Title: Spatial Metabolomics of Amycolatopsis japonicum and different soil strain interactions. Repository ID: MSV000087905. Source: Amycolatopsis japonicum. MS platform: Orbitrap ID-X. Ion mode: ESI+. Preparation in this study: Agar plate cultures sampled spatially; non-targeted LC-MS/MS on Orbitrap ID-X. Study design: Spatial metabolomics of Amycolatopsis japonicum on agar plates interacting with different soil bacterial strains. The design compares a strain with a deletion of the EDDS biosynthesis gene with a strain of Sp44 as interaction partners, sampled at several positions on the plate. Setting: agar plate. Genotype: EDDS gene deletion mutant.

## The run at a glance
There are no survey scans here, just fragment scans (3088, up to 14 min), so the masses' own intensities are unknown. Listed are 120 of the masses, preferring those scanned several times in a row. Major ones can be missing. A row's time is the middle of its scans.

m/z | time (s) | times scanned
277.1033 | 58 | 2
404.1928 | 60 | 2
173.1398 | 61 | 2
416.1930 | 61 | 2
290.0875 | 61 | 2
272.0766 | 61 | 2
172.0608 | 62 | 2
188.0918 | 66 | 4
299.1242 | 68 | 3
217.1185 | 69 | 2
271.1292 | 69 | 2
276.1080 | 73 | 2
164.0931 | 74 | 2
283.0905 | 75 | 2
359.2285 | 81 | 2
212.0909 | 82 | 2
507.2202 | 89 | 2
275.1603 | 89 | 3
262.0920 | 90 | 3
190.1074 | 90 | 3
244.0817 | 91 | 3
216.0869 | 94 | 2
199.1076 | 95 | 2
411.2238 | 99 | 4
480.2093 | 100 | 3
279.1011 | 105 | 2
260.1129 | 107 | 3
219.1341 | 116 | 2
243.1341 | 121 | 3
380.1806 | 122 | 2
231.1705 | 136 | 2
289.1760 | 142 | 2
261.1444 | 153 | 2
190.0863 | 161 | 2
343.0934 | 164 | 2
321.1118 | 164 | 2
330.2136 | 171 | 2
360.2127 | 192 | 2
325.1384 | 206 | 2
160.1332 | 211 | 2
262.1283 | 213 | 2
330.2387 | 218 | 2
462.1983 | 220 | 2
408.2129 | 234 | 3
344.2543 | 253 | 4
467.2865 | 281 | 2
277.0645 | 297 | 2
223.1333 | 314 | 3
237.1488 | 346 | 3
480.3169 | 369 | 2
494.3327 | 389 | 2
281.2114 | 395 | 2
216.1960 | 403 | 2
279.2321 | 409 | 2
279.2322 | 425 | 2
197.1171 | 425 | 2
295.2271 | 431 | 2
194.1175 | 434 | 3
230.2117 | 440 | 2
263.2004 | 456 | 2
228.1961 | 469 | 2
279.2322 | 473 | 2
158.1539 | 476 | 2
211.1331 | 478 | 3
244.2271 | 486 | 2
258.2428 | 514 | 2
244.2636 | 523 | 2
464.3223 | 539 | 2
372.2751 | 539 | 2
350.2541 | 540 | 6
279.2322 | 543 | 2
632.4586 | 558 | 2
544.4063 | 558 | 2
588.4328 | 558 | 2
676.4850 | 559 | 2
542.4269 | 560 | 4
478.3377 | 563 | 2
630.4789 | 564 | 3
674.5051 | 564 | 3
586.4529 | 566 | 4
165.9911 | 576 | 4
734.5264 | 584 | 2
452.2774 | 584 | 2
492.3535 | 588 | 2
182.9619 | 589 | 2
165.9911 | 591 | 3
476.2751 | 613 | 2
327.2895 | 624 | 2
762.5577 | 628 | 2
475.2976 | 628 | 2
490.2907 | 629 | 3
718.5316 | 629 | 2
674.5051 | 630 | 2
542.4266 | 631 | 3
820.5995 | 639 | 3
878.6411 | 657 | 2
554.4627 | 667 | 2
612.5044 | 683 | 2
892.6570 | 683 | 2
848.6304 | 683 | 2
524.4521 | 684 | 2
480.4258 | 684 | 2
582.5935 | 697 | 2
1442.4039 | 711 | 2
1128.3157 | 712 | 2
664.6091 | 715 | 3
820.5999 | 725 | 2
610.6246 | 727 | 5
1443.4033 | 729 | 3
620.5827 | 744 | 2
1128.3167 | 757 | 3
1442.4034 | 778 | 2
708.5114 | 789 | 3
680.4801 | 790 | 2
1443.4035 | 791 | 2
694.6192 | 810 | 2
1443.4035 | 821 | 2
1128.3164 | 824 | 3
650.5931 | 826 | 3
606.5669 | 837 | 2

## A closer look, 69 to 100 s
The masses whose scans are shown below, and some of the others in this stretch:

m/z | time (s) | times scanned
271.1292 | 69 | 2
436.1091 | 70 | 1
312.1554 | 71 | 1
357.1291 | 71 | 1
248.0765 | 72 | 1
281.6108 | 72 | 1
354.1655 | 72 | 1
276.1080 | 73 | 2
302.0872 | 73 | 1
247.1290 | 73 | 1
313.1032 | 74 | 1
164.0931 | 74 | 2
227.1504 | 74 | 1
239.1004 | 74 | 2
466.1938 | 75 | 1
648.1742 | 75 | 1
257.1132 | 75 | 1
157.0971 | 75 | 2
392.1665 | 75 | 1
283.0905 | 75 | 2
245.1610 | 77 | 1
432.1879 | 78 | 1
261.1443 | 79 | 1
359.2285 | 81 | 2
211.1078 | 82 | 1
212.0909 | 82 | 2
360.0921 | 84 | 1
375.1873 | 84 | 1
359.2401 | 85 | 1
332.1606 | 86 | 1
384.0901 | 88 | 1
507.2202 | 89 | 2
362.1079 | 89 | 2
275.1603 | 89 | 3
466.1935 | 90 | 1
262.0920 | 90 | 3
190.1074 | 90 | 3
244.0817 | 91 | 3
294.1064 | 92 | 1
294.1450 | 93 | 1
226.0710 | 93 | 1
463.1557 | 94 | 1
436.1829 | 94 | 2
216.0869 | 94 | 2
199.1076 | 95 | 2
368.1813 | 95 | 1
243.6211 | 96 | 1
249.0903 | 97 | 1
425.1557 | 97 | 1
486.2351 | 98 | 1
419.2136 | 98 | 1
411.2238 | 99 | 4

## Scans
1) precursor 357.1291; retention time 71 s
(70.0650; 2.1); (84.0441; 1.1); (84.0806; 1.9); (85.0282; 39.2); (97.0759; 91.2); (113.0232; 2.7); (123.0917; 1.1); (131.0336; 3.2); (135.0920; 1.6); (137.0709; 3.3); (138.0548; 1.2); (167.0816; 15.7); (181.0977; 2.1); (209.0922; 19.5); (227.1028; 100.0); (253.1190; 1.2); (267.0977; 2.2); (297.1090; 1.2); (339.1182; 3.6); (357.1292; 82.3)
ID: Candidate ion formulas, none certain: C15H21N2O8+, score 0.90. Top candidate: [M+H]+ of C15H20N2O8. If C15H21N2O8+: fragment formulas: 227.1028 C10H15N2O4+, 209.0922 C10H13N2O3+, 167.0816 C8H11N2O2+, 97.0759 C5H9N2+, 85.0282 C4H5O2+.

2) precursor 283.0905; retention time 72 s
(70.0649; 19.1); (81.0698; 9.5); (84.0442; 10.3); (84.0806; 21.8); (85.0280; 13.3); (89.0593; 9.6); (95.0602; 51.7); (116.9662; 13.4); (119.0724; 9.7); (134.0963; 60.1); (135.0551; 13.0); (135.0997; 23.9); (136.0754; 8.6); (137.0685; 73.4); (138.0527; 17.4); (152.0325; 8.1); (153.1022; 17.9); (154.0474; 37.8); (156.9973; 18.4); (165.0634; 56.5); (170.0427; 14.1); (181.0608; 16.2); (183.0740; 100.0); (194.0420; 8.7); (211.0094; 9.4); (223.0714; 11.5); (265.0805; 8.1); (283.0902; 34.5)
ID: Best ion formula, uncertain: C10H16N2NaO6+. Another ion of the same compound would help confirm this.
Annotated peaks:
70.0649 = C4H8N+
81.0698 = C6H9+
84.0442 = C4H6NO+
84.0806 = C5H10N+
85.0280 = C4H5O2+
89.0593 = C4H9O2+
95.0602 = C5H7N2+
134.0963 = C9H12N+
135.0551 = C7H7N2O+
136.0754 = C8H10NO+
137.0685 = C5H10N2NaO+
138.0527 = C5H9NNaO2+
152.0325 = C5H7NNaO3+
153.1022 = C8H13N2O+
154.0474 = C5H9NNaO3+
165.0634 = C6H10N2NaO2+
170.0427 = C5H9NNaO4+
181.0608 = C8H9N2O3+
183.0740 = C6H12N2NaO3+
194.0420 = C7H9NNaO4+
223.0714 = C10H11N2O4+
283.0902 = precursor

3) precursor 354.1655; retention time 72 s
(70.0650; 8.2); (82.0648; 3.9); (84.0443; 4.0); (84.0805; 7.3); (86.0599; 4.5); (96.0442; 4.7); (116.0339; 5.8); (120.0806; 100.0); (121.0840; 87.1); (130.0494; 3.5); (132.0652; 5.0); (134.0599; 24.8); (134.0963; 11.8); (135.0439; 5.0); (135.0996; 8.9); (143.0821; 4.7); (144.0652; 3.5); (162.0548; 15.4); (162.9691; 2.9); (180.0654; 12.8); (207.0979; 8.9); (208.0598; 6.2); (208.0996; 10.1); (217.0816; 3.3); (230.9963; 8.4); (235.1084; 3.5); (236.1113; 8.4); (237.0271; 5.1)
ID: Likely formula C16H23N3O6 ([M+H]+, ion C16H24N3O6+). This scan alone may not settle the call.
Annotated peaks:
70.0650 = C4H8N+
84.0805 = C5H10N+
86.0599 = C4H8NO+
96.0442 = C5H6NO+
116.0339 = C4H6NO3+
120.0806 = C8H10N+
132.0652 = C5H10NO3+
134.0599 = C8H8NO+
134.0963 = C9H12N+
135.0439 = C8H7O2+
143.0821 = C6H11N2O2+
162.0548 = C9H8NO2+
180.0654 = C9H10NO3+
207.0979 = C7H15N2O5+
208.0598 = C10H10NO4+
208.0996 = C14H12N2+•

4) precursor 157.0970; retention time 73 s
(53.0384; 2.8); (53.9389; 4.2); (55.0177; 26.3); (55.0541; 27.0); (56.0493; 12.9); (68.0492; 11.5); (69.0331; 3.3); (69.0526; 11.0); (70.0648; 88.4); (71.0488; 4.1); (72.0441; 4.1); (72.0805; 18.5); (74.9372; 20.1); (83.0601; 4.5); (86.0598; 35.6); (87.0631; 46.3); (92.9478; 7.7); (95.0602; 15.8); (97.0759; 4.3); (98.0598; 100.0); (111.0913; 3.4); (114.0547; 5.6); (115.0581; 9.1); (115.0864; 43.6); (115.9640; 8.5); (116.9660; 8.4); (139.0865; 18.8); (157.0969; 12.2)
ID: Likely formula C7H12N2O2 ([M+H]+, ion C7H13N2O2+).
Annotated peaks:
55.0177 = C3H3O+
55.0541 = C4H7+
56.0493 = C3H6N+
68.0492 = C4H6N+
70.0648 = C4H8N+
71.0488 = C4H7O+
72.0441 = C3H6NO+
72.0805 = C4H10N+
83.0601 = C4H7N2+
86.0598 = C4H8NO+
95.0602 = C5H7N2+
97.0759 = C5H9N2+
98.0598 = C5H8NO+
114.0547 = C5H8NO2+
115.0864 = C5H11N2O+
139.0865 = C7H11N2O+
157.0969 = precursor

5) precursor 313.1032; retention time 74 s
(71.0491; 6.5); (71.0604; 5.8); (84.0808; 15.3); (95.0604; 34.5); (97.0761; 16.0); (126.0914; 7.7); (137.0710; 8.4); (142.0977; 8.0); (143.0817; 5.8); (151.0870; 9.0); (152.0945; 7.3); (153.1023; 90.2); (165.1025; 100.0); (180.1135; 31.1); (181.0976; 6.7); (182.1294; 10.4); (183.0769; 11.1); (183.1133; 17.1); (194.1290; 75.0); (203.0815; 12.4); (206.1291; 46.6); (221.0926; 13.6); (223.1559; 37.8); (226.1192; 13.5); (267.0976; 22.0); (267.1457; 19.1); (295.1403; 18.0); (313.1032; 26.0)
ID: Best ion formula, uncertain: C13H17N2O7+.
Annotated peaks:
71.0491 = C4H7O+
71.0604 = C3H7N2+
84.0808 = C5H10N+
95.0604 = C5H7N2+
97.0761 = C5H9N2+
126.0914 = C7H12NO+
137.0710 = C7H9N2O+
143.0817 = C6H11N2O2+
151.0870 = C8H11N2O+
153.1023 = C8H13N2O+
165.1025 = C9H13N2O+
180.1135 = C11H16O2+•
181.0976 = C9H13N2O2+
183.0769 = C8H11N2O3+
183.1133 = C9H15N2O2+
203.0815 = C11H11N2O2+
221.0926 = C11H13N2O3+
267.0976 = C12H15N2O5+
313.1032 = precursor

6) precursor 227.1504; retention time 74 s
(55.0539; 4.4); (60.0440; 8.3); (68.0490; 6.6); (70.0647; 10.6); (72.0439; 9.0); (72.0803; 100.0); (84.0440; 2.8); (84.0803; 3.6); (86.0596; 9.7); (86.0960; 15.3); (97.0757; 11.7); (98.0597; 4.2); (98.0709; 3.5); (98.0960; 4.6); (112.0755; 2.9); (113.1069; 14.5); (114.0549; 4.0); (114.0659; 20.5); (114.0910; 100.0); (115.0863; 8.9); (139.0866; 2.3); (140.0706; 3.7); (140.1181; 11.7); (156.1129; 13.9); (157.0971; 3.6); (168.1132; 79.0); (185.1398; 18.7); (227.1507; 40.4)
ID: Likely formula C10H18N4O2 ([M+H]+, ion C10H19N4O2+).
Annotated peaks:
55.0539 = C4H7+
60.0440 = C2H6NO+
68.0490 = C4H6N+
70.0647 = C4H8N+
72.0439 = C3H6NO+
72.0803 = C4H10N+
86.0596 = C4H8NO+
86.0960 = C5H12N+
97.0757 = C5H9N2+
98.0597 = C5H8NO+
98.0960 = C6H12N+
113.1069 = C6H13N2+
114.0659 = C4H8N3O+
114.0910 = C6H12NO+
115.0863 = C5H11N2O+
140.1181 = C7H14N3+
156.1129 = C7H14N3O+
168.1132 = C8H14N3O+
185.1398 = C8H17N4O+
227.1507 = precursor

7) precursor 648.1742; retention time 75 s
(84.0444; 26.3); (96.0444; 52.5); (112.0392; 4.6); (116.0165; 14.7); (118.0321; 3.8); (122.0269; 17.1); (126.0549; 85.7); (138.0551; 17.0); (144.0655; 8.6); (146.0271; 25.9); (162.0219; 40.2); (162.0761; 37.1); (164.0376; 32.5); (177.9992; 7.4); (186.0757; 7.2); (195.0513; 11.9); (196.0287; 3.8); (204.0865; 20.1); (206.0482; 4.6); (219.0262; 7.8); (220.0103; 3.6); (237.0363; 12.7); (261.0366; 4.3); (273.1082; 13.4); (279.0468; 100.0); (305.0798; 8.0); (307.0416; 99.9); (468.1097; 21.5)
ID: Precursor loses C6H12O6 to 468.1097. Low-mass fragments fit 162.0761 C6H12NO4+, 144.0655 C6H10NO3+, 138.0551 C7H8NO2+, 126.0549 C6H8NO2+, 96.0444 C5H6NO+, 84.0444 C4H6NO+. Commonly read as 84.0444 (glutamate or glutamine fragment), though other structures fit.

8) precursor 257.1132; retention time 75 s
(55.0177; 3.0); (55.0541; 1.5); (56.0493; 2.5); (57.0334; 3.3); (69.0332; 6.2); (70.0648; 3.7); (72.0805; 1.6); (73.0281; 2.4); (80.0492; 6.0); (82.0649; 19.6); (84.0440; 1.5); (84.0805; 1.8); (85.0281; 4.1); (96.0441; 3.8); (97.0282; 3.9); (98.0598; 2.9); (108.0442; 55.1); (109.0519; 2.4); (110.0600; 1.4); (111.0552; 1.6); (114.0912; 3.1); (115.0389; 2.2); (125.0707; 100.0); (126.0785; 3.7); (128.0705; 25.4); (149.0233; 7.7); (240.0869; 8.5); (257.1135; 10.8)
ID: [M+H]+ of C11H16N2O5; best candidate, uncertain: 1-(beta-Ribofuranosyl)-1,4-dihydronicotinamide, NC(=O)C1=CN(C2OC(CO)C(O)C2O)C=CC1.
Ranked candidates for C11H16N2O5 [M+H]+:
1-(beta-Ribofuranosyl)-1,4-dihydronicotinamide, NC(=O)C1=CN(C2OC(CO)C(O)C2O)C=CC1, p=0.51
other, p=0.49
Annotated peaks:
69.0332 = C4H5O+
80.0492 = C5H6N+
82.0649 = C5H8N+
85.0281 = C4H5O2+
108.0442 = C6H6NO+
125.0707 = C6H9N2O+
128.0705 = C6H10NO2+
149.0233 = C8H5O3+
240.0869 = C11H14NO5+
257.1135 = precursor

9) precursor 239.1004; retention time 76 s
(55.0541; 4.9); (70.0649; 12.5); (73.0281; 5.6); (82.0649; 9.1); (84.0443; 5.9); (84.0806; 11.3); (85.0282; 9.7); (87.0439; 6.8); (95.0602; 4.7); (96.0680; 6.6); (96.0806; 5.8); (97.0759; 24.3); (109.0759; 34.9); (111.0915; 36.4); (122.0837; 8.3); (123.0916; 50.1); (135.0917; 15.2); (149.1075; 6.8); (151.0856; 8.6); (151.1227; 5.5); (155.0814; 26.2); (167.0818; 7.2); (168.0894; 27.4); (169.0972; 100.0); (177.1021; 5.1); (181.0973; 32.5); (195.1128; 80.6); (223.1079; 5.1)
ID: [M+Na]+ of C9H16N2O4; best candidate, uncertain: 2,5-Bis(acetylamino)pentanoic acid, CC(=O)NCCCC(NC(C)=O)C(=O)O. Likely class: Carboxylic acids and derivatives. This scan alone may not settle the call.
Ranked candidates for C9H16N2O4 [M+Na]+:
2,5-Bis(acetylamino)pentanoic acid, CC(=O)NCCCC(NC(C)=O)C(=O)O, p=0.66
other, p=0.34
Annotated peaks:
55.0541 = C4H7+
70.0649 = C4H8N+
73.0281 = C3H5O2+
82.0649 = C5H8N+
84.0443 = C4H6NO+
84.0806 = C5H10N+
85.0282 = C4H5O2+
87.0439 = C4H7O2+
95.0602 = C5H7N2+
96.0806 = C6H10N+
97.0759 = C5H9N2+
109.0759 = C6H9N2+
111.0915 = C6H11N2+
123.0916 = C7H11N2+
135.0917 = C8H11N2+
151.0856 = C8H11N2O+
155.0814 = C7H11N2O2+
167.0818 = C8H11N2O2+
168.0894 = C8H12N2O2+•
169.0972 = C8H13N2O2+
181.0973 = C9H13N2O2+

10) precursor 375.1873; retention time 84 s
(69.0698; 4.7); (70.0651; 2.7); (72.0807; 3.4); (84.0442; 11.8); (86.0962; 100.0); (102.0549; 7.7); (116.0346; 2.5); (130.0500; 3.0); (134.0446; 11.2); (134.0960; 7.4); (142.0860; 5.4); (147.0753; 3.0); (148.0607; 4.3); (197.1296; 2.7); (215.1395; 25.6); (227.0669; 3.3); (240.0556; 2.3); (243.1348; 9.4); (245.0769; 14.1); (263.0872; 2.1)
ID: Best ion formula, uncertain: C15H27N4O7+.
Ranked candidates for C15H26N4O7 [M+H]+:
Ile-Glu-Asn, CCC(C)C(N)C(=O)NC(CCC(=O)O)C(=O)NC(CC(N)=O)C(=O)O, p=0.13
Glu-Ile-Asn, CCC(C)C(NC(=O)C(N)CCC(=O)O)C(=O)NC(CC(N)=O)C(=O)O, p=0.10
Glu-Leu-Asn, CC(C)CC(NC(=O)C(N)CCC(=O)O)C(=O)NC(CC(N)=O)C(=O)O, p=0.07
Leu-Glu-Asn, CC(C)CC(N)C(=O)NC(CCC(=O)O)C(=O)NC(CC(N)=O)C(=O)O, p=0.06
other, p=0.64
Annotated peaks:
69.0698 = C5H9+
84.0442 = C4H6NO+
86.0962 = C5H12N+
102.0549 = C4H8NO2+
134.0446 = C4H8NO4+
134.0960 = C9H12N+
142.0860 = C7H12NO2+
148.0607 = C5H10NO4+
215.1395 = C10H19N2O3+
245.0769 = C9H13N2O6+

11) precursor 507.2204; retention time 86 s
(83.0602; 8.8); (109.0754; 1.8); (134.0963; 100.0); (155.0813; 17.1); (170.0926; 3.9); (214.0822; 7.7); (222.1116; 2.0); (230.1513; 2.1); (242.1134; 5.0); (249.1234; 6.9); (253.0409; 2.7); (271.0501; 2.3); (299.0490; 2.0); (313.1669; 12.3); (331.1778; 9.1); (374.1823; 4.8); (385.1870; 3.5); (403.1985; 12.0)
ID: Low-mass fragments fit 155.0813 C7H11N2O2+, 134.0963 C9H12N+, 83.0602 C4H7N2+. Candidate ion formulas, none certain: C22H31N6O8+, score 0.10.

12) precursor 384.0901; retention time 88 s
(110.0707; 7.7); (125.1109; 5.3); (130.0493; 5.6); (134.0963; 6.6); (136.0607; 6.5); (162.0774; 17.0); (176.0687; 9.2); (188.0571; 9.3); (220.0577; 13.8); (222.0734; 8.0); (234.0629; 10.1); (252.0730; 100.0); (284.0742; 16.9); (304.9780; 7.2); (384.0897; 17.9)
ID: Composition C14H19NNaO10+; not identified further. Another ion of the same compound would help confirm this.

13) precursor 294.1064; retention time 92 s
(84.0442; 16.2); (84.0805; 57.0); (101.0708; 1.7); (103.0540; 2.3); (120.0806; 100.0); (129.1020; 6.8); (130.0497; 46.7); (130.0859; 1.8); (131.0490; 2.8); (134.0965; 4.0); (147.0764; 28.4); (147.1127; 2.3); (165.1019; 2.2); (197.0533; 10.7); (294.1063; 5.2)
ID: Likely formula C11H17N3O5 ([M+Na]+, ion C11H17N3NaO5+). Another ion of the same compound would help confirm this.
Annotated peaks:
84.0442 = C4H6NO+
84.0805 = C5H10N+
120.0806 = C8H10N+
129.1020 = C6H13N2O+
130.0497 = C5H8NO3+
147.0764 = C5H11N2O3+
197.0533 = C6H10N2NaO4+
294.1063 = precursor

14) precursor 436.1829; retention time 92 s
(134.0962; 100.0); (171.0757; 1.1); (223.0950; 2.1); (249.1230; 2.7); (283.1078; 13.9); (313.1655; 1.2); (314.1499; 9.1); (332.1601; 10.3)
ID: Low-mass fragments fit 134.0962 C9H12N+.

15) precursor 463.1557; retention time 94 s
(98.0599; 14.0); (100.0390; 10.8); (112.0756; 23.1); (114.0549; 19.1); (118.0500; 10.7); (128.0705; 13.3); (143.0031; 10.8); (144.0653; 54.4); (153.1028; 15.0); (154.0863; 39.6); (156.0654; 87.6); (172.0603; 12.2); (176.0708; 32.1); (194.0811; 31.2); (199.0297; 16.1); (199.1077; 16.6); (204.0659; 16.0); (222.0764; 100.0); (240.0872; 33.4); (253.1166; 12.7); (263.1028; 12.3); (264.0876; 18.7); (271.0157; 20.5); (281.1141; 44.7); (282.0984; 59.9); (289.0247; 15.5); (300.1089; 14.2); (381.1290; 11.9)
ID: Likely formula C18H26N2O12 ([M+H]+, ion C18H27N2O12+).
Annotated peaks:
98.0599 = C5H8NO+
100.0390 = C4H6NO2+
112.0756 = C6H10NO+
114.0549 = C5H8NO2+
118.0500 = C4H8NO3+
128.0705 = C6H10NO2+
144.0653 = C6H10NO3+
153.1028 = C8H13N2O+
154.0863 = C8H12NO2+
156.0654 = C7H10NO3+
172.0603 = C7H10NO4+
176.0708 = C10H10NO2+
194.0811 = C10H12NO3+
199.1077 = C9H15N2O3+
204.0659 = C11H10NO3+
222.0764 = C11H12NO4+
240.0872 = C11H14NO5+
263.1028 = C13H15N2O4+
282.0984 = C16H14N2O3+•
300.1089 = C16H16N2O4+•
381.1290 = C17H21N2O8+

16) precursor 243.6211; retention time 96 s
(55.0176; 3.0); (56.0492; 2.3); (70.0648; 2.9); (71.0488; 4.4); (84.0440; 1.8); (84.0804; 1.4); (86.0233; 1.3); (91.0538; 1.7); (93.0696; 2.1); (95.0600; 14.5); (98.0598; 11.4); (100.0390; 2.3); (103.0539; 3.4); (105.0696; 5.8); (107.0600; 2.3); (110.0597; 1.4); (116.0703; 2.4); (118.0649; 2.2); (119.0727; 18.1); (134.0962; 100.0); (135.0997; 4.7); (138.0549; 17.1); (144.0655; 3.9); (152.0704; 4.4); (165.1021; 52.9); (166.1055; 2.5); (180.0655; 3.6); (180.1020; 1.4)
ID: No annotation.

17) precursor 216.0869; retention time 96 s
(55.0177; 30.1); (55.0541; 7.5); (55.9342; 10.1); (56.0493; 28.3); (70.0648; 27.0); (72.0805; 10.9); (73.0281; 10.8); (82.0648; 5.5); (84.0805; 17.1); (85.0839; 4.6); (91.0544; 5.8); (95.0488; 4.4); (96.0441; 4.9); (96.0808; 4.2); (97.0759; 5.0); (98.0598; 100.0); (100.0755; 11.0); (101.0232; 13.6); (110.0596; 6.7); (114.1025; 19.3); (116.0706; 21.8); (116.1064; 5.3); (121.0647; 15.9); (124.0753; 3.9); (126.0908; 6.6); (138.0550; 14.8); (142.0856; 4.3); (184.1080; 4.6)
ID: Likely formula C9H13NO5 ([M+H]+, ion C9H14NO5+).
Annotated peaks:
55.0177 = C3H3O+
55.0541 = C4H7+
56.0493 = C3H6N+
70.0648 = C4H8N+
72.0805 = C4H10N+
73.0281 = C3H5O2+
82.0648 = C5H8N+
84.0805 = C5H10N+
91.0544 = C7H7+
95.0488 = C6H7O+
96.0441 = C5H6NO+
96.0808 = C6H10N+
98.0598 = C5H8NO+
100.0755 = C5H10NO+
101.0232 = C4H5O3+
110.0596 = C6H8NO+
116.0706 = C5H10NO2+
121.0647 = C8H9O+
126.0908 = C7H12NO+
138.0550 = C7H8NO2+
142.0856 = C7H12NO2+

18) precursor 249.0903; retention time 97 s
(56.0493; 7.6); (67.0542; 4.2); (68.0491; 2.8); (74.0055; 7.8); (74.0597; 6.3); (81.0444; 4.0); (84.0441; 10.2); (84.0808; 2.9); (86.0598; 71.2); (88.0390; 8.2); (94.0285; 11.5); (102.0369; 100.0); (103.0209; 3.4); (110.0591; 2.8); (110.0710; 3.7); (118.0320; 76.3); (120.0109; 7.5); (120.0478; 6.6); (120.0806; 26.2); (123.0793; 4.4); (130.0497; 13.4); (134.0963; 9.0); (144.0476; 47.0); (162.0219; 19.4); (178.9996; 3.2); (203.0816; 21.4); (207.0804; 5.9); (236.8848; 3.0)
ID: [M+H]+ of C9H16N2O4S; best candidate, uncertain: 2-acetamido-3-(2-acetamidoethylsulfanyl)propanoic acid, CC(=O)NCCSCC(NC(C)=O)C(=O)O. Likely class: Carboxylic acids and derivatives.
Ranked candidates for C9H16N2O4S [M+H]+:
2-acetamido-3-(2-acetamidoethylsulfanyl)propanoic acid, CC(=O)NCCSCC(NC(C)=O)C(=O)O, p=0.53
other, p=0.47
Annotated peaks:
56.0493 = C3H6N+
67.0542 = C5H7+
74.0055 = C2H4NS+
74.0597 = C3H8NO+
84.0441 = C4H6NO+
86.0598 = C4H8NO+
88.0390 = C3H6NO2+
94.0285 = C5H4NO+
102.0369 = C4H8NS+
118.0320 = C4H8NOS+
120.0109 = C3H6NO2S+
120.0478 = C4H10NOS+
120.0806 = C8H10N+
123.0793 = C8H11O+
130.0497 = C5H8NO3+
134.0963 = C9H12N+
144.0476 = C6H10NOS+
162.0219 = C5H8NO3S+
207.0804 = C7H15N2O3S+

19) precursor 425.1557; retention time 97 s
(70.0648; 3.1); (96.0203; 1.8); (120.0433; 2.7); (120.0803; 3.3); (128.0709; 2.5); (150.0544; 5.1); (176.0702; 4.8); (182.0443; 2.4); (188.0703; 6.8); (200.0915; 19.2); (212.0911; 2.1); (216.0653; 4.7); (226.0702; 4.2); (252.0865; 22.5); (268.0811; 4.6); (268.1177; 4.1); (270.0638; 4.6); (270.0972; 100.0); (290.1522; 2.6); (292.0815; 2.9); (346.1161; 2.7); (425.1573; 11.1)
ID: Candidate ion formulas, none certain: C19H25N2O9+, score 0.71. Top candidate: [M+H]+ of C19H24N2O9. If C19H25N2O9+: fragments: 270.0972 C12H16NO6+, 268.1177 C13H18NO5+, 268.0811 C12H14NO6+, 252.0865 C12H14NO5+, 226.0702 C10H12NO5+, 216.0653 C12H10NO3+, 200.0915 C9H14NO4+, 188.0703 C11H10NO2+, 176.0702 C10H10NO2+, 150.0544 C8H8NO2+.

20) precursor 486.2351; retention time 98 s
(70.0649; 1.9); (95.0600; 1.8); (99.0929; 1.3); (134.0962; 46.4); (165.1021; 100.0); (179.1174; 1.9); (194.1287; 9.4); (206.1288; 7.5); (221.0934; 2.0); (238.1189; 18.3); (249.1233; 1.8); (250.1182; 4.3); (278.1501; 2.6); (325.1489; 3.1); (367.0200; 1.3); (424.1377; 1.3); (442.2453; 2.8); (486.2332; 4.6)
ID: Likely formula C24H31N5O6 ([M+H]+, ion C24H32N5O6+). Likely class: Carboxylic acids and derivatives.
Annotated peaks:
134.0962 = C9H12N+
165.1021 = C9H13N2O+
194.1287 = C10H16N3O+
206.1288 = C11H16N3O+
238.1189 = C11H16N3O3+
250.1182 = C12H16N3O3+
486.2332 = precursor

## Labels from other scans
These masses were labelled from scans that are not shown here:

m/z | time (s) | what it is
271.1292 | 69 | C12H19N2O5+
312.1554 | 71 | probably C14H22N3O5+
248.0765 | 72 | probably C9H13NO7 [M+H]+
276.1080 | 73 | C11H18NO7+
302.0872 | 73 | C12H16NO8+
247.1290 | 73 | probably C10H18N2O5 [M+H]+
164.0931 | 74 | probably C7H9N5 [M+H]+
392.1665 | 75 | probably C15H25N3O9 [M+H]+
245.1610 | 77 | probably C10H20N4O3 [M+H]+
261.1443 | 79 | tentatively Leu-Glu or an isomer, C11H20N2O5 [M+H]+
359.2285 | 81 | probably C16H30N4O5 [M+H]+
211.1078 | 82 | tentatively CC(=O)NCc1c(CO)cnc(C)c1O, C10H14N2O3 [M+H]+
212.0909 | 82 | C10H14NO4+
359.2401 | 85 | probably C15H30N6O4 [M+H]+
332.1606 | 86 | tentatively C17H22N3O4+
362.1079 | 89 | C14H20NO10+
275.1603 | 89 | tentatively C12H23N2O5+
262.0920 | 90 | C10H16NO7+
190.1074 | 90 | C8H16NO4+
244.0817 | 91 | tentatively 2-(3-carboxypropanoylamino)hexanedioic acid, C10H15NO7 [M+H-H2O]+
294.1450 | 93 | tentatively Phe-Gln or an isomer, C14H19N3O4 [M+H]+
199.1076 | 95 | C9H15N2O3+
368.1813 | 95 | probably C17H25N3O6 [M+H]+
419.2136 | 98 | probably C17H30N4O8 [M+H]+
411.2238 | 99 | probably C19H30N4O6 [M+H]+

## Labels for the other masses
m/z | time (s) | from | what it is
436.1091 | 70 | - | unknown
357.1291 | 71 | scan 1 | unknown
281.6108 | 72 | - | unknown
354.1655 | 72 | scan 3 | probably C16H23N3O6 [M+H]+
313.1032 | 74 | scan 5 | tentatively C13H17N2O7+
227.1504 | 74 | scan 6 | probably C10H18N4O2 [M+H]+
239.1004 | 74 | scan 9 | tentatively 2,5-Bis(acetylamino)pentanoic acid, C9H16N2O4 [M+Na]+
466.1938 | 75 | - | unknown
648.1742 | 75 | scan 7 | unknown
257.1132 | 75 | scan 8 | tentatively 1-(beta-Ribofuranosyl)-1,4-dihydronicotinamide, C11H16N2O5 [M+H]+
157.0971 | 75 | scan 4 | probably C7H12N2O2 [M+H]+
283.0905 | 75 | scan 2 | tentatively C10H16N2NaO6+
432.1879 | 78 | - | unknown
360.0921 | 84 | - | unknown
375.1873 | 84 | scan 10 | tentatively C15H27N4O7+
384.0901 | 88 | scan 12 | probably C14H19NNaO10+
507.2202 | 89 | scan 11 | unknown
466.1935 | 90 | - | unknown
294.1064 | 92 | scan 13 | probably C11H17N3O5 [M+Na]+
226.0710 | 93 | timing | probably [M+H-2H2O]+ of the molecule that gives 244.0817 (tentatively 2-(3-carboxypropanoylamino)hexanedioic acid)
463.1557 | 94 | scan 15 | probably C18H26N2O12 [M+H]+
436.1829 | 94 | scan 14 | unknown
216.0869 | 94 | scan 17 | probably C9H13NO5 [M+H]+
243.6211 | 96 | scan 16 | unknown
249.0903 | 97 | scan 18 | tentatively 2-acetamido-3-(2-acetamidoethylsulfanyl)propanoic acid, C9H16N2O4S [M+H]+
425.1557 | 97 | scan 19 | unknown
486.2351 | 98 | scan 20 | probably C24H31N5O6 [M+H]+

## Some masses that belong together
- At 91 s, 2 masses probably come from one molecule, tentatively 2-(3-carboxypropanoylamino)hexanedioic acid (C10H15NO7): 244.0817 [M+H-H2O]+ and 226.0710 [M+H-2H2O]+.